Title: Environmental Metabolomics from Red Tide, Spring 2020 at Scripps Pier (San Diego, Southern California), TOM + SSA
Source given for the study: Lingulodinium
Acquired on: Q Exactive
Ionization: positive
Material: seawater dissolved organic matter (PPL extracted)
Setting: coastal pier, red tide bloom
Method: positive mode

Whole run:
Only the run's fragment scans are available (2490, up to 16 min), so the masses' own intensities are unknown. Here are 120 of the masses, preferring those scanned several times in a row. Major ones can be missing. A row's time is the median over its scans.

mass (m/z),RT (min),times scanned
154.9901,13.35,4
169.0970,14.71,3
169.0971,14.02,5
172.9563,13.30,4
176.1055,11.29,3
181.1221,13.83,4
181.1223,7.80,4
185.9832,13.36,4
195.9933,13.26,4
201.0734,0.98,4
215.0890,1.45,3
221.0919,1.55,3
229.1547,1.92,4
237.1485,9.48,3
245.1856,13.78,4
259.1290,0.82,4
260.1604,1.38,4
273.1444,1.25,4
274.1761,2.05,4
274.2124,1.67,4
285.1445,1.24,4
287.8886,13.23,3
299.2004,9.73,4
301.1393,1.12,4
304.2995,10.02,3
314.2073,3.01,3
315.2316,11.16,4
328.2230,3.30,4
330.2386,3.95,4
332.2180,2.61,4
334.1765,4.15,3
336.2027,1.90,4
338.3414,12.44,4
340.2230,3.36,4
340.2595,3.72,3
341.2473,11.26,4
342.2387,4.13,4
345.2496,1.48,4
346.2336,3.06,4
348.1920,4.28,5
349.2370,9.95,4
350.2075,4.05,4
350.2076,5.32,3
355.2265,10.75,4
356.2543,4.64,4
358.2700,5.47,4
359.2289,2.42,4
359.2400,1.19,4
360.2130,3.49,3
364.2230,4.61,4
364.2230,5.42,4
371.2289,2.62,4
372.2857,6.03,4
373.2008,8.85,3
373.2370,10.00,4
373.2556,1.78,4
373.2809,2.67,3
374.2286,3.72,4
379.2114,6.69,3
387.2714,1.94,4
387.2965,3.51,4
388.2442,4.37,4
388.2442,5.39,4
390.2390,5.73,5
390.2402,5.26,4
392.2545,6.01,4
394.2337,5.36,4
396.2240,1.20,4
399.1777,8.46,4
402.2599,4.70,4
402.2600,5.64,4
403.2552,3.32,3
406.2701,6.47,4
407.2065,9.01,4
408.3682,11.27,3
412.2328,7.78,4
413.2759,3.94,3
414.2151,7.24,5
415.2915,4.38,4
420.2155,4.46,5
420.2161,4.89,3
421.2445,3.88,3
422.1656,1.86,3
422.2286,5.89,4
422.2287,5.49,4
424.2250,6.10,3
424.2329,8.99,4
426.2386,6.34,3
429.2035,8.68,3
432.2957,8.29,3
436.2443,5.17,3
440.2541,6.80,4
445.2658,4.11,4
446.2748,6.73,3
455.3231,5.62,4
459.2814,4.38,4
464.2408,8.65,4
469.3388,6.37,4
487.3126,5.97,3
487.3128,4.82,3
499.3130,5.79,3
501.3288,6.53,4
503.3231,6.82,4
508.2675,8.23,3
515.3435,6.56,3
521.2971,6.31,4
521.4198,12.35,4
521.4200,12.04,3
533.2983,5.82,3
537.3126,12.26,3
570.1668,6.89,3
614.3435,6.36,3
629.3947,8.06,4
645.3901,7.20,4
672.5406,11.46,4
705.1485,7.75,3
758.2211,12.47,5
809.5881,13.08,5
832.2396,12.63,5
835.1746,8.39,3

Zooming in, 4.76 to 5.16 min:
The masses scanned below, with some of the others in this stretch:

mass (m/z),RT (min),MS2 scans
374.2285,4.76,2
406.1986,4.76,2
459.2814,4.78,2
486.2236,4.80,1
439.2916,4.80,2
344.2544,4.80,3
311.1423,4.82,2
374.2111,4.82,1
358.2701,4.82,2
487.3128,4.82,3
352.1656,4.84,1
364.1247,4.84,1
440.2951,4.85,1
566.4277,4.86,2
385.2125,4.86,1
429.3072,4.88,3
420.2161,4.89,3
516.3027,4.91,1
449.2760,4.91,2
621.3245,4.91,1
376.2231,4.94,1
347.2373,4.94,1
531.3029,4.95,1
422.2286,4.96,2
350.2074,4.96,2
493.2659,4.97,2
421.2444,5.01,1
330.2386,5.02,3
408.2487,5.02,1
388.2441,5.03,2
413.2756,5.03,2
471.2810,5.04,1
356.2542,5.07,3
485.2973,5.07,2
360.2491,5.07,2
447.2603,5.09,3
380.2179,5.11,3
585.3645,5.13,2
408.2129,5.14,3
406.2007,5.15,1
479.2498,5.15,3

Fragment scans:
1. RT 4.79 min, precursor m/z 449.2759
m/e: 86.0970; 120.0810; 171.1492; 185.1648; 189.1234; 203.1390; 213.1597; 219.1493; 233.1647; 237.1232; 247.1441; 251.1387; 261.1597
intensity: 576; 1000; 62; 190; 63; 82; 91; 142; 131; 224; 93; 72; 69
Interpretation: The ion is C23H37N4O5+. Another ion of the same compound would help confirm this.
Peak formulas, by exact mass:
  m/z 261.1597 C15H21N2O2+
  m/z 251.1387 C13H19N2O3+
  m/z 247.1441 C14H19N2O2+
  m/z 237.1232 C12H17N2O3+
  m/z 233.1647 C14H21N2O+
  m/z 219.1493 C13H19N2O+
  m/z 213.1597 C11H21N2O2+
  m/z 203.1390 C9H19N2O3+
  m/z 189.1234 C8H17N2O3+
  m/z 185.1648 C10H21N2O+
  m/z 171.1492 C9H19N2O+
  m/z 86.0970 C5H12N+

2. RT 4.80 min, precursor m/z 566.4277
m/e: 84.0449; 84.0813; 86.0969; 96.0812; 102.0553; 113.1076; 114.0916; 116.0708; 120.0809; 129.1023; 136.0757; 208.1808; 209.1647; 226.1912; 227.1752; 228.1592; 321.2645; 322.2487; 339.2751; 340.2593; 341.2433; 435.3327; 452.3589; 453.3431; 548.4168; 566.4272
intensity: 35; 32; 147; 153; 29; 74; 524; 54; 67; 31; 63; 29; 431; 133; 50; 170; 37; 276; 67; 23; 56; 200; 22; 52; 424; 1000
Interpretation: [M+H]+ of C30H55N5O5; best candidate, uncertain: O=C1CCCCCNC(=O)CCCCCNC(=O)CCCCCNC(=O)CCCCCNC(=O)CCCCCN1.
Peak formulas, by exact mass:
  m/z 566.4272 C30H56N5O5+ (precursor)
  m/z 548.4168 C30H54N5O4+
  m/z 453.3431 C24H45N4O4+
  m/z 435.3327 C24H43N4O3+
  m/z 341.2433 C18H33N2O4+
  m/z 340.2593 C18H34N3O3+
  m/z 339.2751 C18H35N4O2+
  m/z 322.2487 C18H32N3O2+
  m/z 321.2645 C17H37O5+
  m/z 228.1592 C12H22NO3+
  m/z 227.1752 C12H23N2O2+
  m/z 226.1912 C12H24N3O+
  m/z 209.1647 C12H21N2O+
  m/z 208.1808 C12H22N3+
  m/z 136.0757 C8H10NO+
  m/z 129.1023 C6H13N2O+
  m/z 116.0708 C5H10NO2+
  m/z 114.0916 C6H12NO+
  m/z 113.1076 C6H13N2+
  m/z 102.0553 C4H8NO2+
  m/z 96.0812 C6H10N+
  m/z 86.0969 C5H12N+
  m/z 84.0813 C5H10N+
  m/z 84.0449 C4H6NO+
Ranked candidates for C30H55N5O5 [M+H]+:
  O=C1CCCCCNC(=O)CCCCCNC(=O)CCCCCNC(=O)CCCCCNC(=O)CCCCCN1, p=57%
  other, p=43%

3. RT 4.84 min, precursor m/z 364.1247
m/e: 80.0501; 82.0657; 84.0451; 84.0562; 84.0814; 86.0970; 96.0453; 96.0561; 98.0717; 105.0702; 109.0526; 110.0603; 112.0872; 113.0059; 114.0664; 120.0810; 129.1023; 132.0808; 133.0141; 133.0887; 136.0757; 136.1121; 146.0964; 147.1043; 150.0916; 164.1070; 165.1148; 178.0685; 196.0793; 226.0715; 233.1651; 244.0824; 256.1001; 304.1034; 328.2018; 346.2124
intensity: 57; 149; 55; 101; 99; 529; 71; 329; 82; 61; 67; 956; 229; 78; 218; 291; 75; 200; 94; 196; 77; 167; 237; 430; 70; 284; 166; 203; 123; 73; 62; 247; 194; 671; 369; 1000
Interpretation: Precursor loses C2H4O2 to 304.1034. Small ions: 164.1070 C10H14NO+, 150.0916 C9H12NO+, 146.0964 C10H12N+, 136.1121 C9H14N+, 136.0757 C8H10NO+, 132.0808 C9H10N+, 129.1023 C6H13N2O+, 114.0664 C4H8N3O+, 112.0872 C5H10N3+, 110.0603 C6H8NO+, 105.0702 C8H9+, 98.0717 C4H8N3+, 96.0561 C4H6N3+, 86.0970 C5H12N+, 84.0814 C5H10N+, 84.0562 C3H6N3+, 82.0657 C5H8N+, 80.0501 C5H6N+. Often a marker: 86.0970 (leucine or isoleucine immonium); isomers are possible. No formula scored well. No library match.

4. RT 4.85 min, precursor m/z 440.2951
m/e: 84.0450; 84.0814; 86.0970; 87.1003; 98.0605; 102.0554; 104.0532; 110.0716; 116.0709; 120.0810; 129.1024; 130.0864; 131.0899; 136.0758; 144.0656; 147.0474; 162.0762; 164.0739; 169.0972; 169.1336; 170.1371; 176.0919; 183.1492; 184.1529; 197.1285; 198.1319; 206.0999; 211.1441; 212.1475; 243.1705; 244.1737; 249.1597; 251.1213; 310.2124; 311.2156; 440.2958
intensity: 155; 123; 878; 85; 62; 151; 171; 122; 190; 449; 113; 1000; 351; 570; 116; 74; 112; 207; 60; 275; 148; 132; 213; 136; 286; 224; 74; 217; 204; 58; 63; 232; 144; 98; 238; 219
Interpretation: C22H39N4O5+; most likely C22H38N4O5 as [M+H]+. No structure assigned. What was isolated is the M+1 isotope of that ion.

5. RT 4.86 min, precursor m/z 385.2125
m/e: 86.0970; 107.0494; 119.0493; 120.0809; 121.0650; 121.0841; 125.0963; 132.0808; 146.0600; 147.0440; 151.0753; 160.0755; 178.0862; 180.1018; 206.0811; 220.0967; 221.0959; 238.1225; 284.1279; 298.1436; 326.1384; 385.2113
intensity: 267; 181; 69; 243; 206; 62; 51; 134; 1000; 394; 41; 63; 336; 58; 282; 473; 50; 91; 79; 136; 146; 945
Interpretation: Tentative formulas, best first: C22H29N2O4+, score 0.51. The first would be C22H28N2O4 as [M+H]+. If C22H29N2O4+: peaks explained: 326.1384 C19H20NO4+, 298.1436 C18H20NO3+, 284.1279 C17H18NO3+, 238.1225 C16H16NO+, 221.0959 C16H13O+, 220.0967 C12H14NO3+, 206.0811 C11H12NO3+, 180.1018 C10H14NO2+, 178.0862 C10H12NO2+, 160.0755 C10H10NO+, 151.0753 C9H11O2+, 147.0440 C9H7O2+, 146.0600 C9H8NO+, 132.0808 C9H10N+, 125.0963 C8H13O+, 121.0650 C8H9O+, 119.0493 C8H7O+, 107.0494 C7H7O+, 86.0970 C5H12N+. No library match.

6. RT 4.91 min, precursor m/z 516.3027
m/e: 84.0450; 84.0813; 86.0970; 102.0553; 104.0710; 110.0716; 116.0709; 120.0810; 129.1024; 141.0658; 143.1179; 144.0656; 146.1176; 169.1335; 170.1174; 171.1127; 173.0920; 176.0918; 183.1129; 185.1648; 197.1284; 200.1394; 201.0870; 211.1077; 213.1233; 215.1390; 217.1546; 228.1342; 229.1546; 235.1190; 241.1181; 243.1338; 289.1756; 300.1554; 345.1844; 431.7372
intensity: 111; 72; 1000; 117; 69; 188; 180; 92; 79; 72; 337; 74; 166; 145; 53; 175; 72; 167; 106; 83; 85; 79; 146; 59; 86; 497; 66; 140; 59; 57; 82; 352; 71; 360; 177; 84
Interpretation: Ion formula probably C23H42N5O8+. Another ion of the same compound would help confirm this.
Peak formulas, by exact mass:
  m/z 300.1554 C13H22N3O5+
  m/z 289.1756 C13H25N2O5+
  m/z 243.1338 C11H19N2O4+
  m/z 241.1181 C11H17N2O4+
  m/z 229.1546 C11H21N2O3+
  m/z 228.1342 C10H18N3O3+
  m/z 217.1546 C10H21N2O3+
  m/z 215.1390 C10H19N2O3+
  m/z 213.1233 C10H17N2O3+
  m/z 211.1077 C10H15N2O3+
  m/z 201.0870 C8H13N2O4+
  m/z 200.1394 C9H18N3O2+
  m/z 197.1284 C10H17N2O2+
  m/z 185.1648 C10H21N2O+
  m/z 183.1129 C9H15N2O2+
  m/z 176.0918 C7H14NO4+
  m/z 173.0920 C7H13N2O3+
  m/z 171.1127 C8H15N2O2+
  m/z 170.1174 C9H16NO2+
  m/z 169.1335 C9H17N2O+
  m/z 146.1176 C7H16NO2+
  m/z 144.0656 C6H10NO3+
  m/z 143.1179 C7H15N2O+
  m/z 141.0658 C6H9N2O2+
  m/z 129.1024 C6H13N2O+
  m/z 116.0709 C5H10NO2+
  m/z 110.0716 C5H8N3+
  m/z 104.0710 C4H10NO2+
  m/z 102.0553 C4H8NO2+
  m/z 86.0970 C5H12N+
  m/z 84.0813 C5H10N+
  m/z 84.0450 C4H6NO+

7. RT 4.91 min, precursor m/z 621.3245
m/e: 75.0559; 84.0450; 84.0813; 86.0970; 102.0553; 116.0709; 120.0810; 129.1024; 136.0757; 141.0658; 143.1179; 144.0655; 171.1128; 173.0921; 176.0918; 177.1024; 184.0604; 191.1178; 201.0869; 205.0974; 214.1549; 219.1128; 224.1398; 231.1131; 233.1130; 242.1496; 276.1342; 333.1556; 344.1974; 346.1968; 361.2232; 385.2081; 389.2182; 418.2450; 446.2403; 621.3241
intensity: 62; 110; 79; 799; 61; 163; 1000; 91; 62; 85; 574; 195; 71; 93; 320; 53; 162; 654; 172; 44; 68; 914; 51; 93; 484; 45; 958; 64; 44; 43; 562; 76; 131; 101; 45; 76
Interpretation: Ion formula probably C29H45N6O9+.
Peak formulas, by exact mass:
  m/z 621.3241 C29H45N6O9+ (precursor)
  m/z 385.2081 C17H29N4O6+
  m/z 344.1974 C19H26N3O3+
  m/z 276.1342 C14H18N3O3+
  m/z 242.1496 C11H20N3O3+
  m/z 233.1130 C9H17N2O5+
  m/z 231.1131 C13H15N2O2+
  m/z 224.1398 C11H18N3O2+
  m/z 219.1128 C12H15N2O2+
  m/z 214.1549 C10H20N3O2+
  m/z 205.0974 C11H13N2O2+
  m/z 201.0869 C8H13N2O4+
  m/z 191.1178 C11H15N2O+
  m/z 184.0604 C8H10NO4+
  m/z 177.1024 C10H13N2O+
  m/z 176.0918 C7H14NO4+
  m/z 173.0921 C7H13N2O3+
  m/z 171.1128 C8H15N2O2+
  m/z 144.0655 C6H10NO3+
  m/z 143.1179 C7H15N2O+
  m/z 141.0658 C6H9N2O2+
  m/z 136.0757 C8H10NO+
  m/z 129.1024 C6H13N2O+
  m/z 116.0709 C5H10NO2+
  m/z 102.0553 C4H8NO2+
  m/z 86.0970 C5H12N+
  m/z 84.0813 C5H10N+
  m/z 84.0450 C4H6NO+
  m/z 75.0559 C2H7N2O+
Ranked candidates for C29H44N6O9 [M+H]+:
  CC(N)C(=O)NC(Cc1ccccc1)C(=O)NC(CCC(=O)O)C(=O)NC(C(=O)NC(C(=O)NCC(=O)O)C(C)C)C(C)C, p=13%
  CCC(C)C(NC(=O)C(CCC(N)=O)NC(=O)C(N)Cc1ccccc1)C(=O)NC(CC(=O)O)C(=O)NC(C(=O)O)C(C)C (in silico), p=5%
  CC(C)CC(NC(=O)C(N)Cc1ccccc1)C(=O)NC(CC(=O)O)C(=O)NC(CCC(N)=O)C(=O)NC(C(=O)O)C(C)C, p=5%
  other, p=77%

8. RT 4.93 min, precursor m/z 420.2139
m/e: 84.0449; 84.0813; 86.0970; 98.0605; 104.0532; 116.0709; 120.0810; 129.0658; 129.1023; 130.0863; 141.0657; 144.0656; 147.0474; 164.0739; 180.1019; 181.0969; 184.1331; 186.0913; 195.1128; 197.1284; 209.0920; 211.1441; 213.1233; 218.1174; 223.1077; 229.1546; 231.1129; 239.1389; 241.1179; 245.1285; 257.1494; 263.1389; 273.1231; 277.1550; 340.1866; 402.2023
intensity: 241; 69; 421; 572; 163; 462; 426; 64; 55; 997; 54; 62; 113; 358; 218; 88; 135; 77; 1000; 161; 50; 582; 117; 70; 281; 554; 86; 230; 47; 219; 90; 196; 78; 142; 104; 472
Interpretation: Small ions: 144.0656 C6H10NO3+, 141.0657 C6H9N2O2+, 130.0863 C6H12NO2+, 129.1023 C6H13N2O+, 129.0658 C5H9N2O2+, 116.0709 C5H10NO2+, 98.0605 C5H8NO+, 86.0970 C5H12N+, 84.0813 C5H10N+, 84.0449 C4H6NO+. Often a marker: 84.0449 (glutamate or glutamine fragment); isomers are possible. Tentative formulas, best first: C21H30N3O6+, score 0.17. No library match.

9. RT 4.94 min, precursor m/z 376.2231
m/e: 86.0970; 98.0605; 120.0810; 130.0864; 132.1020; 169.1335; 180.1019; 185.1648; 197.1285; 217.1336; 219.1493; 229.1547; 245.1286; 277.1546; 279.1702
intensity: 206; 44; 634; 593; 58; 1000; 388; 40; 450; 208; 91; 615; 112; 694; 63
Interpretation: C20H30N3O4+; most likely C20H29N3O4 as [M+H]+. No structure assigned.
Peak formulas, by exact mass:
  m/z 279.1702 C15H23N2O3+
  m/z 277.1546 C15H21N2O3+
  m/z 245.1286 C14H17N2O2+
  m/z 229.1547 C11H21N2O3+
  m/z 219.1493 C13H19N2O+
  m/z 217.1336 C13H17N2O+
  m/z 197.1285 C10H17N2O2+
  m/z 185.1648 C10H21N2O+
  m/z 180.1019 C10H14NO2+
  m/z 169.1335 C9H17N2O+
  m/z 132.1020 C6H14NO2+
  m/z 130.0864 C6H12NO2+
  m/z 98.0605 C5H8NO+
  m/z 86.0970 C5H12N+
Ranked candidates for C20H29N3O4 [M+H]+:
  COC(=O)C(Cc1ccccc1)NC(=O)C(NC(=O)C1CCCN1)C(C)C (in silico), p=8%
  COC(=O)C(Cc1ccccc1)NC(=O)C1CCCN1C(=O)C(N)C(C)C (in silico), p=4%
  other, p=88%

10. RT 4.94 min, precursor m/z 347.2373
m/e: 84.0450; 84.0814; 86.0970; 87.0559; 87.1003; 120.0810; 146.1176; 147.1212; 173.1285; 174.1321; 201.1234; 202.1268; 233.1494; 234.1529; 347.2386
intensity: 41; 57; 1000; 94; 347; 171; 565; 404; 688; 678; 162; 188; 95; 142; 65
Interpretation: Small ions: 173.1285 C8H17N2O2+, 146.1176 C7H16NO2+, 87.0559 C3H7N2O+, 86.0970 C5H12N+, 84.0814 C5H10N+. Often a marker: 86.0970 (leucine or isoleucine immonium); isomers are possible. No formula scored well. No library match.

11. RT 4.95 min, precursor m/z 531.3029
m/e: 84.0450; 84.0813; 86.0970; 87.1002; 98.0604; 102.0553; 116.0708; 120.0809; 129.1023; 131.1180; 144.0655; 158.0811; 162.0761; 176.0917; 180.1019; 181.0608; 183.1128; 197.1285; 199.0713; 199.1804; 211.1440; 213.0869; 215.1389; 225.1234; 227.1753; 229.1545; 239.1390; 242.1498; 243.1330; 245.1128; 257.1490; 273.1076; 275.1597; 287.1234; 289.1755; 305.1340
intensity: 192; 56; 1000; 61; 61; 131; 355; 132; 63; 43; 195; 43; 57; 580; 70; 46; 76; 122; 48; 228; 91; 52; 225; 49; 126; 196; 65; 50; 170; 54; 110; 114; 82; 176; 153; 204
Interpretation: Ion formula probably C24H43N4O9+.
Peak formulas, by exact mass:
  m/z 305.1340 C12H21N2O7+
  m/z 289.1755 C13H25N2O5+
  m/z 287.1234 C12H19N2O6+
  m/z 245.1128 C10H17N2O5+
  m/z 242.1498 C11H20N3O3+
  m/z 239.1390 C12H19N2O3+
  m/z 229.1545 C11H21N2O3+
  m/z 227.1753 C12H23N2O2+
  m/z 225.1234 C11H17N2O3+
  m/z 215.1389 C10H19N2O3+
  m/z 213.0869 C9H13N2O4+
  m/z 211.1440 C11H19N2O2+
  m/z 199.1804 C11H23N2O+
  m/z 199.0713 C8H11N2O4+
  m/z 197.1285 C10H17N2O2+
  m/z 183.1128 C9H15N2O2+
  m/z 181.0608 C8H9N2O3+
  m/z 180.1019 C10H14NO2+
  m/z 176.0917 C7H14NO4+
  m/z 162.0761 C6H12NO4+
  m/z 158.0811 C7H12NO3+
  m/z 144.0655 C6H10NO3+
  m/z 131.1180 C6H15N2O+
  m/z 129.1023 C6H13N2O+
  m/z 116.0708 C5H10NO2+
  m/z 102.0553 C4H8NO2+
  m/z 98.0604 C5H8NO+
  m/z 86.0970 C5H12N+
  m/z 84.0813 C5H10N+
  m/z 84.0450 C4H6NO+

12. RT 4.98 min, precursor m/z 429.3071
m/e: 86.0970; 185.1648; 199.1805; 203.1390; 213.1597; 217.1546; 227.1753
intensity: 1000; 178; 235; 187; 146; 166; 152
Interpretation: C21H41N4O5+; most likely C21H40N4O5 as [M+H]+. No structure assigned. Likely class: Polypeptides.
Peak formulas, by exact mass:
  m/z 227.1753 C12H23N2O2+
  m/z 217.1546 C10H21N2O3+
  m/z 213.1597 C11H21N2O2+
  m/z 203.1390 C9H19N2O3+
  m/z 199.1805 C11H23N2O+
  m/z 185.1648 C10H21N2O+
  m/z 86.0970 C5H12N+

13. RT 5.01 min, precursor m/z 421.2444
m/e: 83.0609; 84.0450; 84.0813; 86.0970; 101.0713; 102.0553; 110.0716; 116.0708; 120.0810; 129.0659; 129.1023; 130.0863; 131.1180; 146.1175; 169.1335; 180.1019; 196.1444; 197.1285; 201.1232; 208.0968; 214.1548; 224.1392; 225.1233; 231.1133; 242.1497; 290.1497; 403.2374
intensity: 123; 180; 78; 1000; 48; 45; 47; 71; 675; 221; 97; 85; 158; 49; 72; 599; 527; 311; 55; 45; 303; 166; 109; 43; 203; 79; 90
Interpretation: C21H33N4O5+; most likely C21H32N4O5 as [M+H]+. No structure assigned. Likely class: Polypeptides.
Peak formulas, by exact mass:
  m/z 290.1497 C15H20N3O3+
  m/z 242.1497 C11H20N3O3+
  m/z 231.1133 C13H15N2O2+
  m/z 225.1233 C11H17N2O3+
  m/z 224.1392 C11H18N3O2+
  m/z 214.1548 C10H20N3O2+
  m/z 208.0968 C11H14NO3+
  m/z 201.1232 C9H17N2O3+
  m/z 197.1285 C10H17N2O2+
  m/z 196.1444 C10H18N3O+
  m/z 180.1019 C10H14NO2+
  m/z 169.1335 C9H17N2O+
  m/z 146.1175 C7H16NO2+
  m/z 131.1180 C6H15N2O+
  m/z 130.0863 C6H12NO2+
  m/z 129.1023 C6H13N2O+
  m/z 129.0659 C5H9N2O2+
  m/z 116.0708 C5H10NO2+
  m/z 110.0716 C5H8N3+
  m/z 102.0553 C4H8NO2+
  m/z 101.0713 C4H9N2O+
  m/z 86.0970 C5H12N+
  m/z 84.0813 C5H10N+
  m/z 84.0450 C4H6NO+
  m/z 83.0609 C4H7N2+
Ranked candidates for C21H32N4O5 [M+H]+:
  COC(=O)C(Cc1ccccc1)NC(=O)C(CC(C)C)NC(=O)C(N)CCC(N)=O (in silico), p=17%
  other, p=83%

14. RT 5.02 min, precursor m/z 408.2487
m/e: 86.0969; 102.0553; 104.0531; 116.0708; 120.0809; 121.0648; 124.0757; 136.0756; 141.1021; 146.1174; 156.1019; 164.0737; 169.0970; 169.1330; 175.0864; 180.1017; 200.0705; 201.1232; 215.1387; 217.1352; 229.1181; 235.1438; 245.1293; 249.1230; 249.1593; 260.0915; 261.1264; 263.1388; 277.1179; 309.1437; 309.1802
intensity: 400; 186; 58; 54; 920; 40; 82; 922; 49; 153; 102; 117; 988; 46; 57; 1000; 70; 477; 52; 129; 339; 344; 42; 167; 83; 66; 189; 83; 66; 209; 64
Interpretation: C21H34N3O5+; most likely C21H33N3O5 as [M+H]+. No structure assigned. Likely class: Polypeptides.
Peak formulas, by exact mass:
  m/z 277.1179 C14H17N2O4+
  m/z 263.1388 C14H19N2O3+
  m/z 249.1593 C14H21N2O2+
  m/z 249.1230 C13H17N2O3+
  m/z 245.1293 C14H17N2O2+
  m/z 235.1438 C13H19N2O2+
  m/z 229.1181 C10H17N2O4+
  m/z 215.1387 C10H19N2O3+
  m/z 201.1232 C9H17N2O3+
  m/z 200.0705 C12H10NO2+
  m/z 180.1017 C10H14NO2+
  m/z 175.0864 C10H11N2O+
  m/z 169.1330 C9H17N2O+
  m/z 169.0970 C8H13N2O2+
  m/z 156.1019 C8H14NO2+
  m/z 146.1174 C7H16NO2+
  m/z 141.1021 C7H13N2O+
  m/z 136.0756 C8H10NO+
  m/z 124.0757 C7H10NO+
  m/z 121.0648 C8H9O+
  m/z 116.0708 C5H10NO2+
  m/z 102.0553 C4H8NO2+
  m/z 86.0969 C5H12N+
Ranked candidates for C21H33N3O5 [M+H]+:
  COC(=O)C(CC(C)C)NC(=O)C(NC(=O)C(N)Cc1ccc(O)cc1)C(C)C (in silico), p=6%
  CCC(C)C(NC(=O)C(NC(=O)C(N)Cc1ccc(O)cc1)C(C)C)C(=O)OC (in silico), p=4%
  other, p=90%

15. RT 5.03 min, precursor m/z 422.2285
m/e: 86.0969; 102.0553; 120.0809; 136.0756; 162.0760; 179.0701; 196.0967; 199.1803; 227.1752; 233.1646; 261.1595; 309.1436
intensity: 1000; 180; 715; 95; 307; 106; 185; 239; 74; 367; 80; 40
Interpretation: C21H32N3O6+; most likely C21H31N3O6 as [M+H]+. No structure assigned.
Peak formulas, by exact mass:
  m/z 261.1595 C15H21N2O2+
  m/z 233.1646 C14H21N2O+
  m/z 227.1752 C12H23N2O2+
  m/z 199.1803 C11H23N2O+
  m/z 196.0967 C10H14NO3+
  m/z 179.0701 C10H11O3+
  m/z 162.0760 C6H12NO4+
  m/z 136.0756 C8H10NO+
  m/z 102.0553 C4H8NO2+
  m/z 86.0969 C5H12N+

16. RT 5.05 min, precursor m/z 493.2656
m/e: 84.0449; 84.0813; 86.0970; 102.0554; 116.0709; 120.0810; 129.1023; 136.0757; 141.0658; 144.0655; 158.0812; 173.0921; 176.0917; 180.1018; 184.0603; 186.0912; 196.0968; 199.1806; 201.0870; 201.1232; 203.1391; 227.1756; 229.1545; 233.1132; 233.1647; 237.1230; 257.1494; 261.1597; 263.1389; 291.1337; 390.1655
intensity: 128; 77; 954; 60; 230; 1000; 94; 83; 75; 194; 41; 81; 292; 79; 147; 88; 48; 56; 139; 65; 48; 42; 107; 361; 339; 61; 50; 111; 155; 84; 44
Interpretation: C24H37N4O7+; most likely C24H36N4O7 as [M+H]+. No structure assigned. Likely class: Polypeptides. A better scan would help confirm this.
Peak formulas, by exact mass:
  m/z 291.1337 C15H19N2O4+
  m/z 263.1389 C14H19N2O3+
  m/z 261.1597 C15H21N2O2+
  m/z 257.1494 C12H21N2O4+
  m/z 237.1230 C12H17N2O3+
  m/z 233.1647 C14H21N2O+
  m/z 233.1132 C9H17N2O5+
  m/z 229.1545 C11H21N2O3+
  m/z 227.1756 C12H23N2O2+
  m/z 203.1391 C9H19N2O3+
  m/z 201.1232 C9H17N2O3+
  m/z 201.0870 C8H13N2O4+
  m/z 199.1806 C11H23N2O+
  m/z 196.0968 C10H14NO3+
  m/z 186.0912 C12H12NO+
  m/z 184.0603 C8H10NO4+
  m/z 180.1018 C10H14NO2+
  m/z 176.0917 C7H14NO4+
  m/z 173.0921 C7H13N2O3+
  m/z 158.0812 C7H12NO3+
  m/z 144.0655 C6H10NO3+
  m/z 141.0658 C6H9N2O2+
  m/z 136.0757 C8H10NO+
  m/z 129.1023 C6H13N2O+
  m/z 116.0709 C5H10NO2+
  m/z 102.0554 C4H8NO2+
  m/z 86.0970 C5H12N+
  m/z 84.0813 C5H10N+
  m/z 84.0449 C4H6NO+

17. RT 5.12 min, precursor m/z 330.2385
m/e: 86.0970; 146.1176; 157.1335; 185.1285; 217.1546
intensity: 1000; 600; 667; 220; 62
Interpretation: C16H32N3O4+; most likely C16H31N3O4 as [M+H]+. No structure assigned. Likely class: Polypeptides.
Peak formulas, by exact mass:
  m/z 217.1546 C10H21N2O3+
  m/z 185.1285 C9H17N2O2+
  m/z 157.1335 C8H17N2O+
  m/z 146.1176 C7H16NO2+
  m/z 86.0970 C5H12N+

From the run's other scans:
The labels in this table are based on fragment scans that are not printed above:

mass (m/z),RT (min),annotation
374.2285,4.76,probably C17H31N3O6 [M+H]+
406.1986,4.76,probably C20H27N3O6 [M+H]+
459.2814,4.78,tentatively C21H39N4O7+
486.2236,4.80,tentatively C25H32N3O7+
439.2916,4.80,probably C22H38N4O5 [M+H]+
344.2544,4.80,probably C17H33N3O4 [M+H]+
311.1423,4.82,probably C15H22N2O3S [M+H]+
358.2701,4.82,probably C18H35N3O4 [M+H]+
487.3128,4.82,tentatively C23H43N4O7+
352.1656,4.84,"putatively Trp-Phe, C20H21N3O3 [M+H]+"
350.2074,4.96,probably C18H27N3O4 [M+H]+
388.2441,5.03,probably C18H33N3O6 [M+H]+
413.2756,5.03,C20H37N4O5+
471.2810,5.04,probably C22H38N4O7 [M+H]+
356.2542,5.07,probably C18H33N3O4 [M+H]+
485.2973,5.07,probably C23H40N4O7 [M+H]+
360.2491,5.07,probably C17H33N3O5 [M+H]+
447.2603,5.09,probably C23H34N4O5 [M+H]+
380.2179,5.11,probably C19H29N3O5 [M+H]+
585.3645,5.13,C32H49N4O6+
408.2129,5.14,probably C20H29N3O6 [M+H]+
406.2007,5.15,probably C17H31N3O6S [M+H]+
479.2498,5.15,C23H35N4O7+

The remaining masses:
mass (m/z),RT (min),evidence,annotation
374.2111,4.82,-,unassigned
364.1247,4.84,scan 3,unassigned
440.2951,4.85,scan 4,perhaps an isotope peak of C22H39N4O5+
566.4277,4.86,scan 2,"tentatively O=C1CCCCCNC(=O)CCCCCNC(=O)CCCCCNC(=O)CCCCCNC(=O)CCCCCN1, C30H55N5O5 [M+H]+, usually a lab contaminant"
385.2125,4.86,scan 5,unassigned
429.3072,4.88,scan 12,probably C21H40N4O5 [M+H]+
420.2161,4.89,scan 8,unassigned
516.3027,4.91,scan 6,tentatively C23H42N5O8+
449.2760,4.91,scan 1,probably C23H37N4O5+
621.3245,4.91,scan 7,tentatively C29H45N6O9+
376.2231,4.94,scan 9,probably C20H29N3O4 [M+H]+
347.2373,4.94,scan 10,unassigned
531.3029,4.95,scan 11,tentatively C24H43N4O9+
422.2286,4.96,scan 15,probably C21H31N3O6 [M+H]+
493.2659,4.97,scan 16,probably C24H36N4O7 [M+H]+
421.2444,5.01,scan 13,probably C21H32N4O5 [M+H]+
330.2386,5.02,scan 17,probably C16H31N3O4 [M+H]+
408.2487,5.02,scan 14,probably C21H33N3O5 [M+H]+